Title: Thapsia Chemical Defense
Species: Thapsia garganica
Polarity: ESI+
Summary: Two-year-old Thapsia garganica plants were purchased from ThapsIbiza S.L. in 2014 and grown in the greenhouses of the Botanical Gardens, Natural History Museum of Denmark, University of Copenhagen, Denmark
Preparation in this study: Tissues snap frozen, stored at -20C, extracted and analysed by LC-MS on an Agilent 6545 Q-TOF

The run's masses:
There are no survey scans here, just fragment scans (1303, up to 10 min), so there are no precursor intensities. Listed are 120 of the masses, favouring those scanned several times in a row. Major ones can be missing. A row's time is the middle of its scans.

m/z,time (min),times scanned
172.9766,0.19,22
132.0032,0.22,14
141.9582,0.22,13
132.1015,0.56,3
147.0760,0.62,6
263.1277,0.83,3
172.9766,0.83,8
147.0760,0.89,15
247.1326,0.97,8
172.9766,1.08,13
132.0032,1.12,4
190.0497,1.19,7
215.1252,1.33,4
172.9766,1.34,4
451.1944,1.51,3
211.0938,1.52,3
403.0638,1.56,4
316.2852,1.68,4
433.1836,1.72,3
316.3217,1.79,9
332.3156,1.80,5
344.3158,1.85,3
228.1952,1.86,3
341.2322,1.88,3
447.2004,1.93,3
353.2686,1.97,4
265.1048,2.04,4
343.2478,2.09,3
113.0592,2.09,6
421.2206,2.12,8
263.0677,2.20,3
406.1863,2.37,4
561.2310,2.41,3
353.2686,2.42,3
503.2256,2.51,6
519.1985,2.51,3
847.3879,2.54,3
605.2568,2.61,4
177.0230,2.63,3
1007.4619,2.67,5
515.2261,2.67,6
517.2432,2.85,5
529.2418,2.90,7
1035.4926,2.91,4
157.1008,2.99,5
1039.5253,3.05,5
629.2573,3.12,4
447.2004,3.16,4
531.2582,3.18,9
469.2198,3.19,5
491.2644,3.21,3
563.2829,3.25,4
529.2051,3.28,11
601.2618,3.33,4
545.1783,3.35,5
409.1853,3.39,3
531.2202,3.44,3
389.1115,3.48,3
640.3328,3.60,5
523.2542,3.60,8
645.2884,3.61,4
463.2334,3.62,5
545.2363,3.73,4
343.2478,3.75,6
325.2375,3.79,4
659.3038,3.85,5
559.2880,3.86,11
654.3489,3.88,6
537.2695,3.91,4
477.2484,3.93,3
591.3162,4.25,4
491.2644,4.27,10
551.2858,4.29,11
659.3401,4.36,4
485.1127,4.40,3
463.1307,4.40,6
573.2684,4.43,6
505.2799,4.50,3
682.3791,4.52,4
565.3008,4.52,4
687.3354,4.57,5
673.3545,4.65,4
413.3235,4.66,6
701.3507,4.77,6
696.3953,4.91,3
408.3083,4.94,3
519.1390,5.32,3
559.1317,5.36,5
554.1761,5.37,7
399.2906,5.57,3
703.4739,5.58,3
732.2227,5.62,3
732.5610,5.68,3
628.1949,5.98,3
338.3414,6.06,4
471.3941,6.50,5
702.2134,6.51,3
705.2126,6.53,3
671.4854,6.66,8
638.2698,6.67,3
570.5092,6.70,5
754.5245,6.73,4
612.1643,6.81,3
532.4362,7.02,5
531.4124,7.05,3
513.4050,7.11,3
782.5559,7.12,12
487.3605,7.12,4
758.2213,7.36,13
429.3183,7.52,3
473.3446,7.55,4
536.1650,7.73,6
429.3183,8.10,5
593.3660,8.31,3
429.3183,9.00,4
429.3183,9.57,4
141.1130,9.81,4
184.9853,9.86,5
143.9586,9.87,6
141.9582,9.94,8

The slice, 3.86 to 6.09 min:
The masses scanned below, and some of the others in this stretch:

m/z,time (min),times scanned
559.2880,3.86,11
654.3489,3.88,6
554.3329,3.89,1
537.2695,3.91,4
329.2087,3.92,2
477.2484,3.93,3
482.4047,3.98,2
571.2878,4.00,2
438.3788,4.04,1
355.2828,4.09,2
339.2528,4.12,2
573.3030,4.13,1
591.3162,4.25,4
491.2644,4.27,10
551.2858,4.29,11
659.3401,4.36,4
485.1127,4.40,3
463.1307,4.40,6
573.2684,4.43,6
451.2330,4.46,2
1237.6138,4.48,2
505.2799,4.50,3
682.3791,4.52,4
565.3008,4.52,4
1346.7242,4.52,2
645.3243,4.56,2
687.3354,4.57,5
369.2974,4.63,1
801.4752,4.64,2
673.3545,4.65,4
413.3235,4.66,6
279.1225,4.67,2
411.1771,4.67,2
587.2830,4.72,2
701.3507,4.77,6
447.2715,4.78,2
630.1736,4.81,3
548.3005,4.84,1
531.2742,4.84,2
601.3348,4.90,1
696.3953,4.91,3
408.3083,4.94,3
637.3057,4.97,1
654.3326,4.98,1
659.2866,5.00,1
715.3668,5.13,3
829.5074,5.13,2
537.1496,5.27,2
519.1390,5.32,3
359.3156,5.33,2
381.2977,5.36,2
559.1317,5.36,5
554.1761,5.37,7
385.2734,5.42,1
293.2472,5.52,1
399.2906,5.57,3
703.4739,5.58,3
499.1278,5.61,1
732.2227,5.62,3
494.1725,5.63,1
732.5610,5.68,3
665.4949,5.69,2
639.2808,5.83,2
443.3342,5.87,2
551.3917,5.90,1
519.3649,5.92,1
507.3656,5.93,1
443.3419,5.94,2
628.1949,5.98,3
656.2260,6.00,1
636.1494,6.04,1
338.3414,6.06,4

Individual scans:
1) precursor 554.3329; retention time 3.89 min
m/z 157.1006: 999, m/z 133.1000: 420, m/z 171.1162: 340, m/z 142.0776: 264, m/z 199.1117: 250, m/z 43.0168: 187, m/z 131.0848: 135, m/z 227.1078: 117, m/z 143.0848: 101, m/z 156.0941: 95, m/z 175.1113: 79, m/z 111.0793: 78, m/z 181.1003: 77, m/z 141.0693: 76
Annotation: Best ion formula, uncertain: C29H48NO9+. Estimated probability 0.60.
Peak assignments: 199.1117 C14H15O+; 181.1003 C14H13+; 175.1113 C12H15O+; 171.1162 C13H15+; 157.1006 C12H13+; 143.0848 C11H11+; 142.0776 C11H10+•; 141.0693 C11H9+; 133.1000 C10H13+; 131.0848 C10H11+; 111.0793 C7H11O+; 43.0168 C2H3O+

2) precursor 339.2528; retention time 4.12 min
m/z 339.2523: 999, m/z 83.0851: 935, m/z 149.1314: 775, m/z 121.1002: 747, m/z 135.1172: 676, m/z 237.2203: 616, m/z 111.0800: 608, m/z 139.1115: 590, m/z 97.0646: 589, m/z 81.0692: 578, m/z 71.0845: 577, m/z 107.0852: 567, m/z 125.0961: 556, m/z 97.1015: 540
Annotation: Composition C20H35O4+; not identified further. Estimated probability 0.93.
Peak assignments: 339.2523 C20H35O4+ (precursor); 237.2203 C16H29O+; 149.1314 C11H17+; 139.1115 C9H15O+; 135.1172 C10H15+; 125.0961 C8H13O+; 121.1002 C9H13+; 111.0800 C7H11O+; 107.0852 C8H11+; 97.1015 C7H13+; 97.0646 C6H9O+; 83.0851 C6H11+; 81.0692 C6H9+; 71.0845 C5H11+

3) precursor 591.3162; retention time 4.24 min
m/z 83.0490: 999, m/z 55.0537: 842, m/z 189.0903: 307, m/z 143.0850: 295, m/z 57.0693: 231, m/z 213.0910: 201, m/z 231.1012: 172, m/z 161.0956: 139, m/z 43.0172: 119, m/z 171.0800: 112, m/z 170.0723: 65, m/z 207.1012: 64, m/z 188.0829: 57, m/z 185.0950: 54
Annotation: Composition C32H47O10+; not identified further. Estimated probability 0.97.
Peak assignments: 231.1012 C14H15O3+; 213.0910 C14H13O2+; 207.1012 C12H15O3+; 189.0903 C12H13O2+; 185.0950 C13H13O+; 171.0800 C12H11O+; 161.0956 C11H13O+; 143.0850 C11H11+; 83.0490 C5H7O+; 57.0693 C4H9+; 55.0537 C4H7+; 43.0172 C2H3O+

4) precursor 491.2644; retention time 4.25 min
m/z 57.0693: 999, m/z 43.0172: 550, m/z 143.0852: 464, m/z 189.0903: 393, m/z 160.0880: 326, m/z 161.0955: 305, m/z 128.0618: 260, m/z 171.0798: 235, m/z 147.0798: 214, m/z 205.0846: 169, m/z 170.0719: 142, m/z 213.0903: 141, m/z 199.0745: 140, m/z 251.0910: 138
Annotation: Composition C27H39O8+; not identified further. Estimated probability 0.93.
Peak assignments: 251.0910 C13H15O5+; 213.0903 C14H13O2+; 205.0846 C12H13O3+; 199.0745 C13H11O2+; 189.0903 C12H13O2+; 171.0798 C12H11O+; 170.0719 C12H10O+•; 161.0955 C11H13O+; 160.0880 C11H12O+•; 147.0798 C10H11O+; 143.0852 C11H11+; 128.0618 C10H8+•; 57.0693 C4H9+; 43.0172 C2H3O+

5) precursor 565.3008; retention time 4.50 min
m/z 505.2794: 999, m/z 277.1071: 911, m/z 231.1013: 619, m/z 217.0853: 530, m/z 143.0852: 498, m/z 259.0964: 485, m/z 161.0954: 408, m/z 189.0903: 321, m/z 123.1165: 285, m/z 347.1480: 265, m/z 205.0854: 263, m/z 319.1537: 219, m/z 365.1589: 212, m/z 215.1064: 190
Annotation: C30H45O10+; most likely C30H44O10 as [M+H]+. No structure assigned. Estimated probability 0.97.
Peak assignments: 505.2794 C28H41O8+ loss of C2H4O2; 365.1589 C19H25O7+; 347.1480 C19H23O6+; 319.1537 C18H23O5+; 277.1071 C15H17O5+; 259.0964 C15H15O4+; 231.1013 C14H15O3+; 217.0853 C13H13O3+; 215.1064 C14H15O2+; 205.0854 C12H13O3+; 189.0903 C12H13O2+; 161.0954 C11H13O+; 143.0852 C11H11+; 123.1165 C9H15+

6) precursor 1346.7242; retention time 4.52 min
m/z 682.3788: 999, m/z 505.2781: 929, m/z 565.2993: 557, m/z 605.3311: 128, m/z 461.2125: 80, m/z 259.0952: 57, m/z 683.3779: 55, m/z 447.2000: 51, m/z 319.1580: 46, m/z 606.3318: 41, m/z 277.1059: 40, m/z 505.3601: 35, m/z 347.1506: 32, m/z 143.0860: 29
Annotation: Composition C70H108NO24+; not identified further. This ion alone may not settle the call. Much of the strong signal is not assigned to this ion.

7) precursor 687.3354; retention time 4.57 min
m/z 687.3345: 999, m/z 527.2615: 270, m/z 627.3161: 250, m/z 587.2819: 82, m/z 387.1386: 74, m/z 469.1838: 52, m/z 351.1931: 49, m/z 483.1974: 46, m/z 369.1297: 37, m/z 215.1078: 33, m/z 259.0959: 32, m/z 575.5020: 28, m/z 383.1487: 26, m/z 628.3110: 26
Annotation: C35H52NaO12+; most likely C35H52O12 as [M+Na]+. No structure assigned. Estimated probability 0.93. Class: Carboxylic acids and derivatives.
Candidates for C35H52O12 [M+Na]+, with the chance of each: CC=C(C)C(=O)OC1C(C)=C2C(C1OC(=O)CCCCCCC)C(C)(OC(C)=O)CC(OC(=O)C(C)CC)C1(O)C2OC(=O)C1(C)O (0.21); CC=C(C)C(=O)OC1C(C)=C2C(C1OC(=O)CCCC(C)CC)C(C)(OC(C)=O)CC(OC(=O)C(C)CC)C1(O)C2OC(=O)C1(C)O (0.07); CC=C(C)C(=O)OC1C(C)=C2C(C1OC(=O)CCCCC(C)C)C(C)(OC(C)=O)CC(OC(=O)C(C)CC)C1(O)C2OC(=O)C1(C)O (0.03); something else (0.69)
Peak assignments: 687.3345 C35H52NaO12+ (precursor); 483.1974 C25H32NaO8+; 469.1838 C24H30NaO8+; 387.1386 C19H24NaO7+; 259.0959 C15H15O4+

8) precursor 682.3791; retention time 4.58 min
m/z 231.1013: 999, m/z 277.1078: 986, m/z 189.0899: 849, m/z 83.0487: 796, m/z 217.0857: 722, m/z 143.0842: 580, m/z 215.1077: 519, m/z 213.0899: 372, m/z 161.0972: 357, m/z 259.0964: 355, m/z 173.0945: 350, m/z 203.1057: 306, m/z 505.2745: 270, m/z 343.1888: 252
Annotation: Appears at about the same time as scan 7, and the two masses fit one molecule, C35H52O12, as [M+Na]+ there and [M+NH4]+ here. The ion is then C35H56NO12+.
Candidates for C35H52O12 [M+NH4]+, with the chance of each: CC=C(C)C(=O)OC1C(C)=C2C(C1OC(=O)CCCCCCC)C(C)(OC(C)=O)CC(OC(=O)C(C)CC)C1(O)C2OC(=O)C1(C)O (0.06); CC=C(C)C(=O)OC1C(C)=C2C(C1OC(=O)CCCC(C)CC)C(C)(OC(C)=O)CC(OC(=O)C(C)CC)C1(O)C2OC(=O)C1(C)O (0.05); something else (0.89)
Peak assignments: 505.2745 C28H41O8+; 343.1888 C21H27O4+; 277.1078 C15H17O5+; 259.0964 C15H15O4+; 231.1013 C14H15O3+; 217.0857 C13H13O3+; 213.0899 C14H13O2+; 203.1057 C13H15O2+; 189.0899 C12H13O2+; 173.0945 C12H13O+; 143.0842 C11H11+; 83.0487 C5H7O+

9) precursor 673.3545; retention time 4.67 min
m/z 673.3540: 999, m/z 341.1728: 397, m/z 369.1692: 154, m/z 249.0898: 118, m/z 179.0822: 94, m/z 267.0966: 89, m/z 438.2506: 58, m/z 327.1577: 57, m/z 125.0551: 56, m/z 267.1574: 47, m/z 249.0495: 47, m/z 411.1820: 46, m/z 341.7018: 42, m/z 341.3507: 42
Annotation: Best ion formula, uncertain: C35H54NaO11+. Estimated probability 0.58.
Peak assignments: 673.3540 C35H54NaO11+ (precursor); 369.1692 C22H25O5+; 267.0966 C15H16NaO3+

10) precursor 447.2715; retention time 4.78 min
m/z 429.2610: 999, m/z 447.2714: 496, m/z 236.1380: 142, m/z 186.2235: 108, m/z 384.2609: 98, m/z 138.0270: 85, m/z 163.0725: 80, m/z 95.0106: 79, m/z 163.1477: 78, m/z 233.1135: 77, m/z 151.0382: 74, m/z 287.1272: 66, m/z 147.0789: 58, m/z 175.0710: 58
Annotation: Neutral losses: H2O to 429.2610. By mass alone: 163.1477 C12H19+.

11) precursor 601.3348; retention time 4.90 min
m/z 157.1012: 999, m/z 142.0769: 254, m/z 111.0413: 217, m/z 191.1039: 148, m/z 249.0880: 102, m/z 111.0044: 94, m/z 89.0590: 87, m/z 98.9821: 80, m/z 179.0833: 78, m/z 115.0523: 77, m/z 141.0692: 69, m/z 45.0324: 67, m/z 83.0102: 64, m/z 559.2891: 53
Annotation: By mass alone: 157.1012 C12H13+, 141.0692 C11H9+, 89.0590 C4H9O2+, 45.0324 C2H5O+. Candidate ion formulas, none certain: C32H50NaO9+ 0.14.

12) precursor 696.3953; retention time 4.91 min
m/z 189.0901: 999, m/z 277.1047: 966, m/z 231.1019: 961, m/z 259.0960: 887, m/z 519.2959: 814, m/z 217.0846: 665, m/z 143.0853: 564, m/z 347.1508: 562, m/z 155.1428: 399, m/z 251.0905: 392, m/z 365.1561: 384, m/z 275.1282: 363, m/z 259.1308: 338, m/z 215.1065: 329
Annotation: Composition C36H58NO12+; not identified further. Estimated probability 0.93. Class: Carboxylic acids and derivatives.
Peak assignments: 519.2959 C29H43O8+; 365.1561 C19H25O7+; 347.1508 C22H21NO3+•; 277.1047 C15H17O5+; 275.1282 C16H19O4+; 259.1308 C16H19O3+; 259.0960 C15H15O4+; 251.0905 C13H15O5+; 231.1019 C14H15O3+; 217.0846 C13H13O3+; 215.1065 C14H15O2+; 189.0901 C12H13O2+; 155.1428 C10H19O+; 143.0853 C11H11+

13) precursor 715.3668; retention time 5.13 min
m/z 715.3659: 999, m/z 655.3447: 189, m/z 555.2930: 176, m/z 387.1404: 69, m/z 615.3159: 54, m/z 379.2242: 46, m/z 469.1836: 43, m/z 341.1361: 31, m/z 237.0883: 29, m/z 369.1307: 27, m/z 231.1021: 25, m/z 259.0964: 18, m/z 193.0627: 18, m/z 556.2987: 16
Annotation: C37H56NaO12+; most likely C37H56O12 as [M+Na]+. No structure assigned. Estimated probability 0.96. Class: Carboxylic acids and derivatives.
Peak assignments: 715.3659 C37H56NaO12+ (precursor); 469.1836 C24H30NaO8+; 259.0964 C15H15O4+; 237.0883 C14H14NaO2+; 231.1021 C14H15O3+; 193.0627 C12H10NaO+

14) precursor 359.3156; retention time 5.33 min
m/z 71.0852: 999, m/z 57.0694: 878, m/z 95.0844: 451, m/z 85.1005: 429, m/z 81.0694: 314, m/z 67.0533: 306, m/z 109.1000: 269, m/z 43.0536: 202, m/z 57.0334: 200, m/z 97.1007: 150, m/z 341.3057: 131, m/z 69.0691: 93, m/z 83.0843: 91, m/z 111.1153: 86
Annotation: Lipid MG 18:0 (C21H42O4, [M+H]+), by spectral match. Belongs to monoacylglycerol.
Peak assignments: 341.3057 C21H41O3+ loss of H2O; 111.1153 C8H15+; 109.1000 C8H13+; 97.1007 C7H13+; 95.0844 C7H11+; 85.1005 C6H13+; 83.0843 C6H11+; 81.0694 C6H9+; 71.0852 C5H11+; 69.0691 C5H9+; 67.0533 C5H7+; 57.0694 C4H9+; 57.0334 C3H5O+

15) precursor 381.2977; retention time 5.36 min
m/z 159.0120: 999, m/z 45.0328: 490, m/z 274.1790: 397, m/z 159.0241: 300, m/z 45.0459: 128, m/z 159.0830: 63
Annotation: Elutes with scan 14, and the two masses fit one molecule, C21H42O4, as [M+H]+ there and [M+Na]+ here. The ion is then C21H42NaO4+.

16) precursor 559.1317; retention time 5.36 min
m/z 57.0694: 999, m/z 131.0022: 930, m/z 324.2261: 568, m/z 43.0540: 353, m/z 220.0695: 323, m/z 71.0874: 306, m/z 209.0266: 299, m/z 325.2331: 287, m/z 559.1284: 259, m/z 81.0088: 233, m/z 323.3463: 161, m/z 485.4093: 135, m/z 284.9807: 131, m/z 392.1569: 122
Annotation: By mass alone: 57.0694 C4H9+, 43.0540 C3H7+.

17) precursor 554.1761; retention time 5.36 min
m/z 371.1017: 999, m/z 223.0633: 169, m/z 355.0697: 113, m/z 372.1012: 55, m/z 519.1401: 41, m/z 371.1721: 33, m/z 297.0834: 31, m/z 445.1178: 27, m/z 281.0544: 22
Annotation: Likely siloxane background ion. Estimated probability 0.95.

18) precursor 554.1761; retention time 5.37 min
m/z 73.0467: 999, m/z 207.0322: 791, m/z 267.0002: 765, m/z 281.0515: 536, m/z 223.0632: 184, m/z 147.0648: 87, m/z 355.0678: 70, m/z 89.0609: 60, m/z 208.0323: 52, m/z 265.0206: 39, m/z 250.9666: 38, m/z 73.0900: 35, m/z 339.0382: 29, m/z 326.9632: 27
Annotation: Likely siloxane background ion. Estimated probability 0.95.

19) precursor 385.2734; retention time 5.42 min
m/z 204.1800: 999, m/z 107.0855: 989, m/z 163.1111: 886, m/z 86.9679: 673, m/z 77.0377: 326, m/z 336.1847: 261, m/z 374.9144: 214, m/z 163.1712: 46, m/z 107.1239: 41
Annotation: Best ion formula, uncertain: C25H37O3+. Estimated probability 0.73.
Candidates for C25H36O3 [M+H]+, with the chance of each: CC(C)(C)c1cc(CCC(=O)OCC2CC3C=CC2C3)cc(C(C)(C)C)c1O (0.04); CCOC1=CC2=C(C=O)CC3C(CCC4(C)C3CCC4(C)C(C)=O)C2(C)CC1 (0.04); COc1cc(C)c(CCC(C)=CC=CC(C)=CC(=O)OCC(C)C)c(C)c1C (in silico) (0.03); something else (0.89)
Peak assignments: 163.1111 C11H15O+; 107.0855 C8H11+; 77.0377 C6H5+

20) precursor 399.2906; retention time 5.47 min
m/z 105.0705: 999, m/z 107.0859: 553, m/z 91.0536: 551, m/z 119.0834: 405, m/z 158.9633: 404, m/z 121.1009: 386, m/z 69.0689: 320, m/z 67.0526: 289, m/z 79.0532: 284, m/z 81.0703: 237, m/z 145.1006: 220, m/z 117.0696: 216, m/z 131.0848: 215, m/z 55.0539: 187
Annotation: Best ion formula, uncertain: C26H39O3+. Estimated probability 0.60.
Peak assignments: 145.1006 C11H13+; 131.0848 C10H11+; 121.1009 C9H13+; 117.0696 C9H9+; 107.0859 C8H11+; 105.0705 C8H9+; 91.0536 C7H7+; 81.0703 C6H9+; 79.0532 C6H7+; 69.0689 C5H9+; 55.0539 C4H7+

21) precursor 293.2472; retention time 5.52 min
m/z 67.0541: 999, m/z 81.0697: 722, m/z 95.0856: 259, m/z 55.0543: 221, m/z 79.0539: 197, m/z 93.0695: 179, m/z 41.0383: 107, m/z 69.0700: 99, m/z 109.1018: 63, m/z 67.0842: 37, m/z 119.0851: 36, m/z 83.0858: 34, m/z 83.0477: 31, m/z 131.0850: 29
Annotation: Composition C19H33O2+; not identified further. Estimated probability 1.00. Class: Fatty Acyls.
Peak assignments: 109.1018 C8H13+; 95.0856 C7H11+; 93.0695 C7H9+; 81.0697 C6H9+; 79.0539 C6H7+; 69.0700 C5H9+; 67.0541 C5H7+; 55.0543 C4H7+; 41.0383 C3H5+

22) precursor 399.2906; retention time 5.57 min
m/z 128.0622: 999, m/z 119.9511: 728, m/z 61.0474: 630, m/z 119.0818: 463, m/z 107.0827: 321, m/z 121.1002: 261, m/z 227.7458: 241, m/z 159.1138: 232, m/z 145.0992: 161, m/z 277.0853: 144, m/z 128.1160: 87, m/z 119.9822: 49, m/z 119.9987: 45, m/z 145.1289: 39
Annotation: Best ion formula, uncertain: C26H39O3+. This scan alone may not settle the call. Much of the strong signal is not assigned to this ion.

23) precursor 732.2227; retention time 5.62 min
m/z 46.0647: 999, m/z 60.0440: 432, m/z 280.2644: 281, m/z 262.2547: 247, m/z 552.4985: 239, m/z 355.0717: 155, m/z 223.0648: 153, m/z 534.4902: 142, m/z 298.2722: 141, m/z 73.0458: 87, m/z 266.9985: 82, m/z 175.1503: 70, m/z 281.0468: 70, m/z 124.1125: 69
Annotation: By mass alone: 124.1125 C8H14N+, 60.0440 C2H6NO+, 46.0647 C2H8N+.

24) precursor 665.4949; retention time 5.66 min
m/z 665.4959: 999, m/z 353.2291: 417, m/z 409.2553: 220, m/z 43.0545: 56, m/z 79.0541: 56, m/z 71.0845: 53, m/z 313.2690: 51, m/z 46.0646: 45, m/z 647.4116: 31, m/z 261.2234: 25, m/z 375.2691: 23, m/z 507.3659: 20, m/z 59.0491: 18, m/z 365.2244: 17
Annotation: Best ion formula, uncertain: C37H70NaO8+. Estimated probability 0.77.
Peak assignments: 665.4959 C37H70NaO8+ (precursor); 507.3659 C28H52NaO6+; 409.2553 C21H38NaO6+; 79.0541 C6H7+; 71.0845 C5H11+; 59.0491 C3H7O+; 43.0545 C3H7+

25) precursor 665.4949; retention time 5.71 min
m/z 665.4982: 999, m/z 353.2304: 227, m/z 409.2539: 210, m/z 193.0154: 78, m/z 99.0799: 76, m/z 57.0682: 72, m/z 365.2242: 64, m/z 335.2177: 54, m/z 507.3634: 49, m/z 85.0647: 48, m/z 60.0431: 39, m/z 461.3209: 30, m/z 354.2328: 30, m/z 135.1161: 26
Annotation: Best ion formula, uncertain: C37H70NaO8+. This scan alone may not settle the call. Estimated probability 0.76.
Peak assignments: 665.4982 C37H70NaO8+ (precursor); 507.3634 C28H52NaO6+; 461.3209 C26H46NaO5+; 409.2539 C21H38NaO6+; 335.2177 C18H32NaO4+; 135.1161 C10H15+; 99.0799 C6H11O+; 85.0647 C5H9O+

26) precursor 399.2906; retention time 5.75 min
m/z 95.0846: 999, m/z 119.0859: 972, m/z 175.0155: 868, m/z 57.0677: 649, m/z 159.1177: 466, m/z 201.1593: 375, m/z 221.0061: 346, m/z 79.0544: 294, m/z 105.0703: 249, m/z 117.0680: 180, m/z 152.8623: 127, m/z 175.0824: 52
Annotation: By mass alone: 119.0859 C9H11+, 105.0703 C8H9+, 79.0544 C6H7+. Candidate ion formulas, none certain: C21H44NaO3S+ 0.09.

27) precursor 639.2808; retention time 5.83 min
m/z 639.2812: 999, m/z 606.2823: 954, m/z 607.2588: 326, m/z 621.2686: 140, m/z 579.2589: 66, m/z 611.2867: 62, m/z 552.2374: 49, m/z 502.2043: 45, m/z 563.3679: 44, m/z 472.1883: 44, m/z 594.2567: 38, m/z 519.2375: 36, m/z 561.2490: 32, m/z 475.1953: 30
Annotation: Best ion formula, uncertain: C36H39N4O7+.

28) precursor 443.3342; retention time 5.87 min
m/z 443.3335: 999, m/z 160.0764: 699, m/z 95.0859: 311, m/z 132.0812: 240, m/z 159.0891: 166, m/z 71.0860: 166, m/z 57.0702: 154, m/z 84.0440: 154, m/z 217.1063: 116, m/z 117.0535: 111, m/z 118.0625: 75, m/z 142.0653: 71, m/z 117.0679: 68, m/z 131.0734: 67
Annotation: Best ion formula, uncertain: C23H48NaO6+. This scan alone may not settle the call.

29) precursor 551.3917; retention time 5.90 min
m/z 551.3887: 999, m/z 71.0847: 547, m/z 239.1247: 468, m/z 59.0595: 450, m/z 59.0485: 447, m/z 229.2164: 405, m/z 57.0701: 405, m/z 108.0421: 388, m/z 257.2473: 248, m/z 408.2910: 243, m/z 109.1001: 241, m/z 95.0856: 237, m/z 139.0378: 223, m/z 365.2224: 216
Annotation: By mass alone: 95.0856 C7H11+, 71.0847 C5H11+, 59.0595 C2H7N2+, 59.0485 C3H7O+, 57.0701 C4H9+.

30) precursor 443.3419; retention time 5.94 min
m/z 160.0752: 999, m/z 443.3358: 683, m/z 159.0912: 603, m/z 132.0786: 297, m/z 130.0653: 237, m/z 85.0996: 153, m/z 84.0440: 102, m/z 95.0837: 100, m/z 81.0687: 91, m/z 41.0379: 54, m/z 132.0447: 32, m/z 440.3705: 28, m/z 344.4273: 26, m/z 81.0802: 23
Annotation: By mass alone: 159.0912 C10H11N2+, 130.0653 C9H8N+, 84.0440 C4H6NO+, 41.0379 C3H5+.

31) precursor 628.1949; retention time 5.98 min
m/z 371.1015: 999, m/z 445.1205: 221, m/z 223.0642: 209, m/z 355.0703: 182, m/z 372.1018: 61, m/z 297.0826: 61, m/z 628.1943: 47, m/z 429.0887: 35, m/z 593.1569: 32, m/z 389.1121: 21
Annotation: Likely siloxane background ion. Estimated probability 0.95.

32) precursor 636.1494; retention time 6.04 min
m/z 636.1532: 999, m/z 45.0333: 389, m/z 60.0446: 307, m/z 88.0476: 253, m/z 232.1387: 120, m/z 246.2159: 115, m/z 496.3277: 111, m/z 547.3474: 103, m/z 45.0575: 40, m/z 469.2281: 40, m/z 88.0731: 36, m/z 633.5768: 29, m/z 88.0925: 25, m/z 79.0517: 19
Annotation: By mass alone: 60.0446 C2H6NO+, 45.0333 C2H5O+.

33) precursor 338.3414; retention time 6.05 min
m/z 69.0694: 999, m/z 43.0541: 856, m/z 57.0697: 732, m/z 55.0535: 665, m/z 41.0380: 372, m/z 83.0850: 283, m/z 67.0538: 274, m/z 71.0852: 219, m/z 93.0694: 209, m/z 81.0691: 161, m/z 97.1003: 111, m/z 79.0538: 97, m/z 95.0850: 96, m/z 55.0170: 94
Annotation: Composition C22H44NO+; not identified further. Estimated probability 1.00. Class: Fatty Acyls.
Peak assignments: 97.1003 C7H13+; 95.0850 C7H11+; 93.0694 C7H9+; 83.0850 C6H11+; 81.0691 C6H9+; 79.0538 C6H7+; 71.0852 C5H11+; 69.0694 C5H9+; 67.0538 C5H7+; 57.0697 C4H9+; 55.0535 C4H7+; 55.0170 C3H3O+; 43.0541 C3H7+; 41.0380 C3H5+

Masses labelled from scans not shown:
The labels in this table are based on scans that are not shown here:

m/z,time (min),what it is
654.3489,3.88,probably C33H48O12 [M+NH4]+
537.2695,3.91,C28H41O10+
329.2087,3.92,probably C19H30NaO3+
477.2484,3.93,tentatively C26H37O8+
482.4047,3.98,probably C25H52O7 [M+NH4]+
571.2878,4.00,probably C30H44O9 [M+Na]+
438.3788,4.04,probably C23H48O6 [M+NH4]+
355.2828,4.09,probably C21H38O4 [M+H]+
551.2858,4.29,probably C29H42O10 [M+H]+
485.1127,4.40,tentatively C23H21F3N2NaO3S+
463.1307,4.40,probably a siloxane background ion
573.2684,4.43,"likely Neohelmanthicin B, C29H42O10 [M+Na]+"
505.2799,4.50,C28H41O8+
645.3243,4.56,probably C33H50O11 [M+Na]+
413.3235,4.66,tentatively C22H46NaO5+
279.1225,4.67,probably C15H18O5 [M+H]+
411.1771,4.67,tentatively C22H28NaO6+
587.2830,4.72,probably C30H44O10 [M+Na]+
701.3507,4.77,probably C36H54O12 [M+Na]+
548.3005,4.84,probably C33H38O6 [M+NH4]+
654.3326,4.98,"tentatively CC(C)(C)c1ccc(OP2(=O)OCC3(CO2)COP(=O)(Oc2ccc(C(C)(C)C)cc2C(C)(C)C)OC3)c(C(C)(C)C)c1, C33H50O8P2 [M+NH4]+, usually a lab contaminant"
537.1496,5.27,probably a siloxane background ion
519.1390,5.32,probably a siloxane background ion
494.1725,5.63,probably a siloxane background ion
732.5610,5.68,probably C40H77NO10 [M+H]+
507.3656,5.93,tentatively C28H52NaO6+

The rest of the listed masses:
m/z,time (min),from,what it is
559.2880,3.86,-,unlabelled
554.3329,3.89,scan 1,tentatively C29H48NO9+
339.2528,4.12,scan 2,C20H35O4+
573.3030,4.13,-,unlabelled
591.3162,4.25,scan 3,C32H47O10+
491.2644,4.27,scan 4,C27H39O8+
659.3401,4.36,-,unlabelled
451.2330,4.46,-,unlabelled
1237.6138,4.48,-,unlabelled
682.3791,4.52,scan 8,probably C35H52O12 [M+NH4]+
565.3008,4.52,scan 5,probably C30H44O10 [M+H]+
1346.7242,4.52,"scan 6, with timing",probably [2M+NH4]+ of the molecule that gives 682.3791 (C35H52O12)
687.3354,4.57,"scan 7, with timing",probably [M+Na]+ of the molecule that gives 682.3791 (C35H52O12)
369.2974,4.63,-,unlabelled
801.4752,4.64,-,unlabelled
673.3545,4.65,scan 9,tentatively C35H54NaO11+
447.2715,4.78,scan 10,unlabelled
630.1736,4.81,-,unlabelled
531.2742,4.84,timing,probably [M+H]+ of the molecule that gives 548.3005 (C33H38O6)
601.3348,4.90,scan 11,unlabelled
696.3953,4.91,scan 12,C36H58NO12+
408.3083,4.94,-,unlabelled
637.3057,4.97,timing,"probably [M+H]+ of the molecule that gives 654.3326 (C33H50O8P2), usually a lab contaminant"
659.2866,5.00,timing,"probably [M+Na]+ of the molecule that gives 654.3326 (C33H50O8P2), usually a lab contaminant"
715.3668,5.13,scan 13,probably C37H56O12 [M+Na]+
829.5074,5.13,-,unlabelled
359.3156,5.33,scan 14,"putatively MG 18:0, C21H42O4 [M+H]+"
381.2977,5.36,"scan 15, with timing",probably [M+Na]+ of the molecule that gives 359.3156 (putatively MG 18:0)
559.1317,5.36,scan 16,unlabelled
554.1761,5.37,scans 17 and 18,probably a siloxane background ion
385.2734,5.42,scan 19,tentatively C25H37O3+
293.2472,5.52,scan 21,C19H33O2+
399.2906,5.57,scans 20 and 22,tentatively C26H39O3+
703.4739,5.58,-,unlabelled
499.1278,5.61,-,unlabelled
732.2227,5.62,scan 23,unlabelled
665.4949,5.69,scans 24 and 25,tentatively C37H70NaO8+
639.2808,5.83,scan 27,tentatively C36H39N4O7+
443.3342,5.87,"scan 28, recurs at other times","tentatively C23H48NaO6+ (perhaps background, or a peak's tail)"
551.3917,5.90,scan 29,unlabelled
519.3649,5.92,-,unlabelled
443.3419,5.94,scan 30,unlabelled
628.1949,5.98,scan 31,probably a siloxane background ion
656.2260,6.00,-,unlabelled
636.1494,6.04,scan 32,unlabelled
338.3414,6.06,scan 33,C22H44NO+

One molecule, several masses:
- At 4.52 min, 3 masses probably come from one molecule, C35H52O12: 682.3791 [M+NH4]+, 687.3354 [M+Na]+ and 1346.7242 [2M+NH4]+.
- At 4.84 min, 2 masses probably come from one molecule, C33H38O6: 548.3005 [M+NH4]+ and 531.2742 [M+H]+.
- At 4.98 min, 3 masses probably come from one molecule, tentatively CC(C)(C)c1ccc(OP2(=O)OCC3(CO2)COP(=O)(Oc2ccc(C(C)(C)C)cc2C(C)(C)C)OC3)c(C(C)(C)C)c1 (C33H50O8P2), usually a lab contaminant: 654.3326 [M+NH4]+, 637.3057 [M+H]+ and 659.2866 [M+Na]+.
- At 5.33 min, 2 masses probably come from one molecule, putatively MG 18:0 (C21H42O4): 359.3156 [M+H]+ and 381.2977 [M+Na]+.